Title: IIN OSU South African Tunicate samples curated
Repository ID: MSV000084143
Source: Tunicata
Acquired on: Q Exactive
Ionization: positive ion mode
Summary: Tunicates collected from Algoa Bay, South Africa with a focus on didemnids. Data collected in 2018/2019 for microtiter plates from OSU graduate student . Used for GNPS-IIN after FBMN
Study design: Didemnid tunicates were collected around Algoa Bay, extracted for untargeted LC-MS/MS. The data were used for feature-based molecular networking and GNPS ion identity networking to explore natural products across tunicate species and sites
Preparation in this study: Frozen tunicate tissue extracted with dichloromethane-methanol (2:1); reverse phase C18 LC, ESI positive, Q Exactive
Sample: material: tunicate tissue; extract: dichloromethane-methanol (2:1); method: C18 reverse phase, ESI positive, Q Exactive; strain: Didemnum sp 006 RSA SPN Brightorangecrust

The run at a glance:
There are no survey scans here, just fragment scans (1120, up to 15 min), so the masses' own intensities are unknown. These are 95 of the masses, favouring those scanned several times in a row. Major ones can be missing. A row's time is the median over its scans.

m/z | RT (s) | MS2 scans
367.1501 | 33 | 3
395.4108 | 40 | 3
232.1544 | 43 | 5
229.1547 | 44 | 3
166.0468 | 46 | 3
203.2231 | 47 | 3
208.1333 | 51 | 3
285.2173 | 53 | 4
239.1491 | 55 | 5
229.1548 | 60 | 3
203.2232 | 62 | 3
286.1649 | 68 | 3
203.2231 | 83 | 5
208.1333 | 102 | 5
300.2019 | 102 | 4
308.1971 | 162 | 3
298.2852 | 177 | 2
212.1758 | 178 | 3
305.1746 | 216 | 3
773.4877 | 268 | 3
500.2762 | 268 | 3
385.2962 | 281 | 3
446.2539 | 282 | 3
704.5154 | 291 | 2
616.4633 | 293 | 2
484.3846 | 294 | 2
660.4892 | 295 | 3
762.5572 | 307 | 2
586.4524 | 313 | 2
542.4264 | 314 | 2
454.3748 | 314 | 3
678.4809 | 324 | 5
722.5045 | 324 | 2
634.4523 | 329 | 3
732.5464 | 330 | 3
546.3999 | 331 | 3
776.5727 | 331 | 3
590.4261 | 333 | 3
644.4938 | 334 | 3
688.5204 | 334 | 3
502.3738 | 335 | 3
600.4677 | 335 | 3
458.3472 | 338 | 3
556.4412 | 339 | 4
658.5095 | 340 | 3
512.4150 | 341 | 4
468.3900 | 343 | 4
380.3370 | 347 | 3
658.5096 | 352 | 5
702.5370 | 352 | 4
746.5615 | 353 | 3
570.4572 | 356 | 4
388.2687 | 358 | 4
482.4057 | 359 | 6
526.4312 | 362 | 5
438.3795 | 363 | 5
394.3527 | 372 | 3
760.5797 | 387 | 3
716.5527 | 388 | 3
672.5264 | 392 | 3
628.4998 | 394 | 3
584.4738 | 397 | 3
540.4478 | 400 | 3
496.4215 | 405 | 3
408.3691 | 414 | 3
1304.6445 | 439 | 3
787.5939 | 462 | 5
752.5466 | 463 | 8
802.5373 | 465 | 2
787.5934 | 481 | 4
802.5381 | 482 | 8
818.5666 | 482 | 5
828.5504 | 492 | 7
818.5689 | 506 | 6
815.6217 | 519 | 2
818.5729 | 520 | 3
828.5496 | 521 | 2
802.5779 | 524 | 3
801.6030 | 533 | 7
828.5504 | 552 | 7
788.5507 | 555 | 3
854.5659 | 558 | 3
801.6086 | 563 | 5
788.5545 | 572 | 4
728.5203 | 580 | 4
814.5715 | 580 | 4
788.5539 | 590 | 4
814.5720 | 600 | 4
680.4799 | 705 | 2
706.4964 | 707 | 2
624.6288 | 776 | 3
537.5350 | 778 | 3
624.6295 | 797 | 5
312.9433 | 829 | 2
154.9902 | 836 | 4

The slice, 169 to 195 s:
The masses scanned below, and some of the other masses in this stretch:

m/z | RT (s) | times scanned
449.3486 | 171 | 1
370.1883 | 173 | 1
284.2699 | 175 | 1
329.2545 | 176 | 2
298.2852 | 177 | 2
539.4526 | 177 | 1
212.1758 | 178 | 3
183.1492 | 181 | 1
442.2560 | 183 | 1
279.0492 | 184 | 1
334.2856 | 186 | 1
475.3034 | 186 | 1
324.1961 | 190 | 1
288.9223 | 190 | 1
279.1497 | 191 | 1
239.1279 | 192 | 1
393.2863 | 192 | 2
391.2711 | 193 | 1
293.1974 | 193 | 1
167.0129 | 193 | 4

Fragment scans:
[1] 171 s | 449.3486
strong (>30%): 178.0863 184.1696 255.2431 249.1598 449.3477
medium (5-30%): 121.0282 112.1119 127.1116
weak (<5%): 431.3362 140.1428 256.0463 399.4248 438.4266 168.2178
C25H45N4O3+; most likely C25H44N4O3 as [M+H]+. No structure assigned. (p = 0.99). Likely class: Benzene and substituted derivatives.
Structure candidates for C25H44N4O3 [M+H]+, most likely first: CCCCCCCC(=O)NCCCNCCCCNCCCNC(=O)c1ccc(O)cc1 (in silico) 0.23; other 0.77
Annotated peaks: m/z 449.3477 C25H45N4O3+ (precursor); m/z 431.3362 C25H43N4O2+ (loss of H2O); m/z 255.2431 C15H31N2O+ (loss of C10H14N2O2); m/z 249.1598 C14H21N2O2+; m/z 184.1696 C11H22NO+; m/z 178.0863 C10H12NO2+; m/z 127.1116 C8H15O+; m/z 121.0282 C7H5O2+; m/z 112.1119 C7H14N+

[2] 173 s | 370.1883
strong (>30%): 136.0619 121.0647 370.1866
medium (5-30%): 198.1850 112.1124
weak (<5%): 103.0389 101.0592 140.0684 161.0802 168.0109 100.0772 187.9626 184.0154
Fragments with one fitting formula: 112.1124 C7H14N+.

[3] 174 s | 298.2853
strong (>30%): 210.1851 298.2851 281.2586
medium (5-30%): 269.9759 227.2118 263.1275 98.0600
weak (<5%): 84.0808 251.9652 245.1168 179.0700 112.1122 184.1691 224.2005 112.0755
C17H36N3O+; most likely C17H35N3O as [M+H]+. No structure assigned. (p = 0.90).
Annotated peaks: m/z 298.2851 C17H36N3O+ (precursor); m/z 281.2586 C17H33N2O+ (loss of NH3); m/z 227.2118 C13H27N2O+ (loss of C4H9N); m/z 210.1851 C13H24NO+ (loss of C4H12N2); m/z 98.0600 C5H8NO+; m/z 84.0808 C5H10N+

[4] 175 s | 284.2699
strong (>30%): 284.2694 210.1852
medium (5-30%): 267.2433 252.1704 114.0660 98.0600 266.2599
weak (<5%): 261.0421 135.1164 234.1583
C16H34N3O+; most likely C16H33N3O as [M+H]+. No structure assigned. (p = 0.80).
Annotated peaks: m/z 284.2694 C16H34N3O+ (precursor); m/z 267.2433 C16H31N2O+ (loss of NH3); m/z 266.2599 C16H32N3+ (loss of H2O); m/z 210.1852 C13H24NO+ (loss of C3H10N2); m/z 114.0660 C4H8N3O+ (loss of C12H26); m/z 98.0600 C5H8NO+ (loss of C11H26N2)

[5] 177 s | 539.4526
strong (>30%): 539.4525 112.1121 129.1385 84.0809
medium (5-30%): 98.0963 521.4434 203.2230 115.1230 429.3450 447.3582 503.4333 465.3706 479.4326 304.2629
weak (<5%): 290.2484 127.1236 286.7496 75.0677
C30H59N4O4+; most likely C30H58N4O4 as [M+H]+. No structure assigned. (p = 0.93).
Annotated peaks: m/z 539.4525 C30H59N4O4+ (precursor); m/z 521.4434 C30H57N4O3+ (loss of H2O); m/z 503.4333 C30H55N4O2+ (loss of 2 H2O); m/z 479.4326 C28H55N4O2+ (loss of C2H4O2); m/z 465.3706 C27H49N2O4+ (loss of C3H10N2); m/z 447.3582 C27H47N2O3+; m/z 429.3450 C22H45N4O4+ (loss of C8H14); m/z 304.2629 C20H34NO+; m/z 290.2484 C19H32NO+; m/z 203.2230 C10H27N4+; m/z 129.1385 C7H17N2+; m/z 127.1236 C7H15N2+; m/z 115.1230 C6H15N2+; m/z 112.1121 C7H14N+; m/z 98.0963 C6H12N+; m/z 84.0809 C5H10N+

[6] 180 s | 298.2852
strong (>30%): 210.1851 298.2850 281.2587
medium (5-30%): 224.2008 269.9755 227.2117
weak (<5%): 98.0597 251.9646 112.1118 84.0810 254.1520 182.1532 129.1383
C17H36N3O+; most likely C17H35N3O as [M+H]+. No structure assigned. (p = 0.90).
Annotated peaks: m/z 298.2850 C17H36N3O+ (precursor); m/z 281.2587 C17H33N2O+ (loss of NH3); m/z 227.2117 C13H27N2O+ (loss of C4H9N); m/z 224.2008 C14H26NO+ (loss of C3H10N2); m/z 210.1851 C13H24NO+ (loss of C4H12N2); m/z 98.0597 C5H8NO+

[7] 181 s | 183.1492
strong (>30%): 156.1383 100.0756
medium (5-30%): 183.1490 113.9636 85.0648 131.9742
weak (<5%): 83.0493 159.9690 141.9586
C10H19N2O+; most likely C10H18N2O as [M+H]+. No structure assigned. (p = 0.95).
Annotated peaks: m/z 183.1490 C10H19N2O+ (precursor); m/z 156.1383 C9H18NO+ (loss of HCN); m/z 100.0756 C5H10NO+ (loss of C5H9N); m/z 85.0648 C5H9O+ (loss of C5H10N2); m/z 83.0493 C5H7O+ (loss of C5H12N2)

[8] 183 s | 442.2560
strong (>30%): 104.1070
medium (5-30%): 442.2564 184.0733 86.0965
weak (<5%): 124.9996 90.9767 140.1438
A weak lead: LPC 11:0;O, C19H40NO8P, [M+H]+. (p = 0.58).
Annotated peaks: m/z 442.2564 C19H41NO8P+ (precursor); m/z 184.0733 C5H15NO4P+; m/z 104.1070 C5H14NO+; m/z 86.0965 C5H12N+

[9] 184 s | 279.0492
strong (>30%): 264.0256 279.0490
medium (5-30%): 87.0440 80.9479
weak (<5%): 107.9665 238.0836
Fragments with one fitting formula: 87.0440 C4H7O2+. Ranked ion formulas (unconfirmed): C13H11O7+ 0.87; C7H12N4O6P+ 0.11. Top candidate: [M+H]+ of C13H10O7.

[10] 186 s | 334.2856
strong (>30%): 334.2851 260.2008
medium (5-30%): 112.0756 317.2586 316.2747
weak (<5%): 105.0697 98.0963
The ion is C20H36N3O+. (p = 0.97).
Annotated peaks: m/z 334.2851 C20H36N3O+ (precursor); m/z 317.2586 C20H33N2O+ (loss of NH3); m/z 316.2747 C20H34N3+ (loss of H2O); m/z 260.2008 C17H26NO+ (loss of C3H10N2); m/z 112.0756 C6H10NO+

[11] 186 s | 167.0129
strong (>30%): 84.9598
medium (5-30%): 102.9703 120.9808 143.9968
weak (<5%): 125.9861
Likely inorganic or metal-containing ion. (p = 0.80)

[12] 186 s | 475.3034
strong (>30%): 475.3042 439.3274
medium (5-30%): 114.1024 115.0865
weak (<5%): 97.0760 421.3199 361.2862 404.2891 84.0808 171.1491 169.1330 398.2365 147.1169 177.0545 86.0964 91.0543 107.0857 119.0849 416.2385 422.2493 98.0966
Tentative composition C26H45ClN2NaO2+. (p = 0.51).
Annotated peaks: m/z 475.3042 C26H45ClN2NaO2+ (precursor); m/z 439.3274 C26H44N2NaO2+ (loss of HCl); m/z 171.1491 C9H19N2O+; m/z 169.1330 C9H17N2O+; m/z 147.1169 C11H15+; m/z 119.0849 C9H11+; m/z 115.0865 C5H11N2O+; m/z 107.0857 C8H11+; m/z 97.0760 C5H9N2+; m/z 91.0543 C7H7+; m/z 86.0964 C5H12N+; m/z 84.0808 C5H10N+

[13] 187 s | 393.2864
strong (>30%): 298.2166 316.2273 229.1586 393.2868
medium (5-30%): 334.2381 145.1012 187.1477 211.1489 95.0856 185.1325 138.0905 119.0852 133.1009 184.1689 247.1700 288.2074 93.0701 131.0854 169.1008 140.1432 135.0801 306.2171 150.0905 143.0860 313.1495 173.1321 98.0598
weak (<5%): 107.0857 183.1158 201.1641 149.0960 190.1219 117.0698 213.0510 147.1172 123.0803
Ranked ion formulas (unconfirmed): C21H37N4O3+ 0.55. Top candidate: [M+H]+ of C21H36N4O3. Assuming C21H37N4O3+: assigned product ions: 334.2381 C20H32NO3+, 316.2273 C20H30NO2+, 306.2171 C17H28N3O2+, 298.2166 C20H28NO+, 288.2074 C17H26N3O+, 247.1700 C16H23O2+, 229.1586 C16H21O+, 211.1489 C16H19+, 201.1641 C15H21+, 190.1219 C12H16NO+, 187.1477 C14H19+, 185.1325 C14H17+, 184.1689 C11H22NO+, 183.1158 C14H15+, 173.1321 C13H17+, 169.1008 C13H13+, 150.0905 C9H12NO+, 149.0960 C10H13O+, 147.1172 C11H15+, 145.1012 C11H13+, 143.0860 C11H11+, 140.1432 C9H18N+, 138.0905 C8H12NO+, 135.0801 C9H11O+, 133.1009 C10H13+, 131.0854 C10H11+, 123.0803 C8H11O+, 119.0852 C9H11+, 117.0698 C9H9+, 107.0857 C8H11+, 98.0598 C5H8NO+, 95.0856 C7H11+, 93.0701 C7H9+.

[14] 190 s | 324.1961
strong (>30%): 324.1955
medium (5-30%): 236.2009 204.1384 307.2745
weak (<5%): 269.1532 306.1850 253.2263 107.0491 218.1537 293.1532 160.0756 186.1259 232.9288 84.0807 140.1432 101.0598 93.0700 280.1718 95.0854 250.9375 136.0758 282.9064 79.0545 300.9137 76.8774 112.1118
C21H26NO2+; most likely C21H25NO2 as [M+H]+. No structure assigned.

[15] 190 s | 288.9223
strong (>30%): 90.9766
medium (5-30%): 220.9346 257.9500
Likely inorganic or metal-containing ion. (p = 0.65)

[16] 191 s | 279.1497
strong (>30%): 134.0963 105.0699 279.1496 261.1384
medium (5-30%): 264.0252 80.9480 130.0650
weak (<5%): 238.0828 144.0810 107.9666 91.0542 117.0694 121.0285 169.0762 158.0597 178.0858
[M+H]+ of C18H18N2O, probably 1-(1H-indol-3-yl)-2-(2-phenylethylamino)ethanone, O=C(CNCCc1ccccc1)c1c[nH]c2ccccc12. (p = 0.73). Likely class: Indoles and derivatives.
Structure candidates for C18H18N2O [M+H]+, most likely first: 1-(1H-indol-3-yl)-2-(2-phenylethylamino)ethanone, O=C(CNCCc1ccccc1)c1c[nH]c2ccccc12 0.73; other 0.27
Annotated peaks: m/z 279.1496 C18H19N2O+ (precursor); m/z 261.1384 C18H17N2+ (loss of H2O); m/z 134.0963 C9H12N+ (piece *CNCCc1ccccc1); m/z 130.0650 C9H8N+ indolylmethyl (quinolinium); m/z 105.0699 C8H9+ (piece *CCc1ccccc1)

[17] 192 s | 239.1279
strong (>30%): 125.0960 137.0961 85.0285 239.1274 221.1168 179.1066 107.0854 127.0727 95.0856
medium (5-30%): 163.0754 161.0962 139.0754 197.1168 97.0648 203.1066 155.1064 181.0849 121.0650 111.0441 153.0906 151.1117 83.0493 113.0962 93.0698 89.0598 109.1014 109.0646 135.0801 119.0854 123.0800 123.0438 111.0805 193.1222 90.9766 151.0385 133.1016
C13H19O4+; most likely C13H18O4 as [M+H]+. No structure assigned. (p = 0.95).
Annotated peaks: m/z 239.1274 C13H19O4+ (precursor); m/z 221.1168 C13H17O3+ (loss of H2O); m/z 203.1066 C13H15O2+ (loss of 2 H2O); m/z 197.1168 C11H17O3+ (loss of C2H2O); m/z 193.1222 C12H17O2+ (loss of CH2O2); m/z 181.0849 C10H13O3+ (loss of C3H6O); m/z 179.1066 C11H15O2+ (loss of C2H4O2); m/z 163.0754 C10H11O2+ (loss of C3H8O2); m/z 161.0962 C11H13O+ (loss of C2H6O3); m/z 155.1064 C9H15O2+ (loss of C4H4O2); m/z 153.0906 C9H13O2+ (loss of C4H6O2); m/z 151.1117 C10H15O+ (loss of C3H4O3); m/z 151.0385 C8H7O3+ (loss of C5H12O); m/z 139.0754 C8H11O2+ (loss of C5H8O2); m/z 137.0961 C9H13O+ (loss of C4H6O3); m/z 135.0801 C9H11O+ (loss of C4H8O3); m/z 133.1016 C10H13+ (loss of C3H6O4); m/z 125.0960 C8H13O+ (loss of C5H6O3); m/z 123.0800 C8H11O+ (loss of C5H8O3); m/z 123.0438 C7H7O2+ (loss of C6H12O2); m/z 121.0650 C8H9O+ (loss of C5H10O3); m/z 119.0854 C9H11+ (loss of C4H8O4); m/z 113.0962 C7H13O+ (loss of C6H6O3); m/z 111.0805 C7H11O+ (loss of C6H8O3); m/z 111.0441 C6H7O2+ (loss of C7H12O2); m/z 109.1014 C8H13+ (loss of C5H6O4); m/z 109.0646 C7H9O+ (loss of C6H10O3); m/z 107.0854 C8H11+ (loss of C5H8O4); m/z 97.0648 C6H9O+ (loss of C7H10O3); m/z 95.0856 C7H11+ (loss of C6H8O4); m/z 93.0698 C7H9+ (loss of C6H10O4); m/z 89.0598 C4H9O2+ (loss of C9H10O2); m/z 85.0285 C4H5O2+ (loss of C9H14O2); m/z 83.0493 C5H7O+ (loss of C8H12O3)

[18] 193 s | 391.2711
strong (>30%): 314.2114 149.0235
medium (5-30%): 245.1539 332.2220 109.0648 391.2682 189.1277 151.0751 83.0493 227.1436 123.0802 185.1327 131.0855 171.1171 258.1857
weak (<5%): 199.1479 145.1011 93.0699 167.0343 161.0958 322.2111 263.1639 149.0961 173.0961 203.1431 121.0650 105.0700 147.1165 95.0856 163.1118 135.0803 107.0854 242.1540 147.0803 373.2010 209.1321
Fragments with one fitting formula: 171.1171 C13H15+, 131.0855 C10H11+, 109.0648 C7H9O+, 83.0493 C5H7O+. Ranked ion formulas (unconfirmed): C21H35N4O3+ 0.26.

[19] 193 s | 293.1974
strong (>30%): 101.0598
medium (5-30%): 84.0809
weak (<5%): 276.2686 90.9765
The ion is C14H29O6+. (p = 0.99).
Annotated peaks: m/z 101.0598 C5H9O2+ (loss of C9H20O4)

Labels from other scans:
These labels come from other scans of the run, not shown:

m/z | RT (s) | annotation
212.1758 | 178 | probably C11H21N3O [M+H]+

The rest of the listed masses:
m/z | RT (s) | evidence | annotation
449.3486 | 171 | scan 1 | probably C25H44N4O3 [M+H]+
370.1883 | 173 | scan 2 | not assigned
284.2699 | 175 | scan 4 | probably C16H33N3O [M+H]+
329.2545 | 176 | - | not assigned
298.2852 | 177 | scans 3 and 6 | probably C17H35N3O [M+H]+
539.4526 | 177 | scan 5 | probably C30H58N4O4 [M+H]+
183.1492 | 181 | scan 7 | probably C10H18N2O [M+H]+
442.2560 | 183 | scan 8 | tentatively LPC 11:0;O, C19H40NO8P [M+H]+
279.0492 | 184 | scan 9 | not assigned
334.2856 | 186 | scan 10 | C20H36N3O+
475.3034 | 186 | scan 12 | tentatively C26H45ClN2NaO2+
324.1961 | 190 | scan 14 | probably C21H25NO2 [M+H]+
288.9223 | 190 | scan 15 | probably an inorganic or metal-containing ion
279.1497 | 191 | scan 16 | likely 1-(1H-indol-3-yl)-2-(2-phenylethylamino)ethanone, C18H18N2O [M+H]+
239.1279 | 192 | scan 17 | probably C13H18O4 [M+H]+
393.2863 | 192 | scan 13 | not assigned
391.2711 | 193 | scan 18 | not assigned
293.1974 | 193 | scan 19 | C14H29O6+
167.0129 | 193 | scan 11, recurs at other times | probably an inorganic or metal-containing ion (perhaps background, or a peak's tail)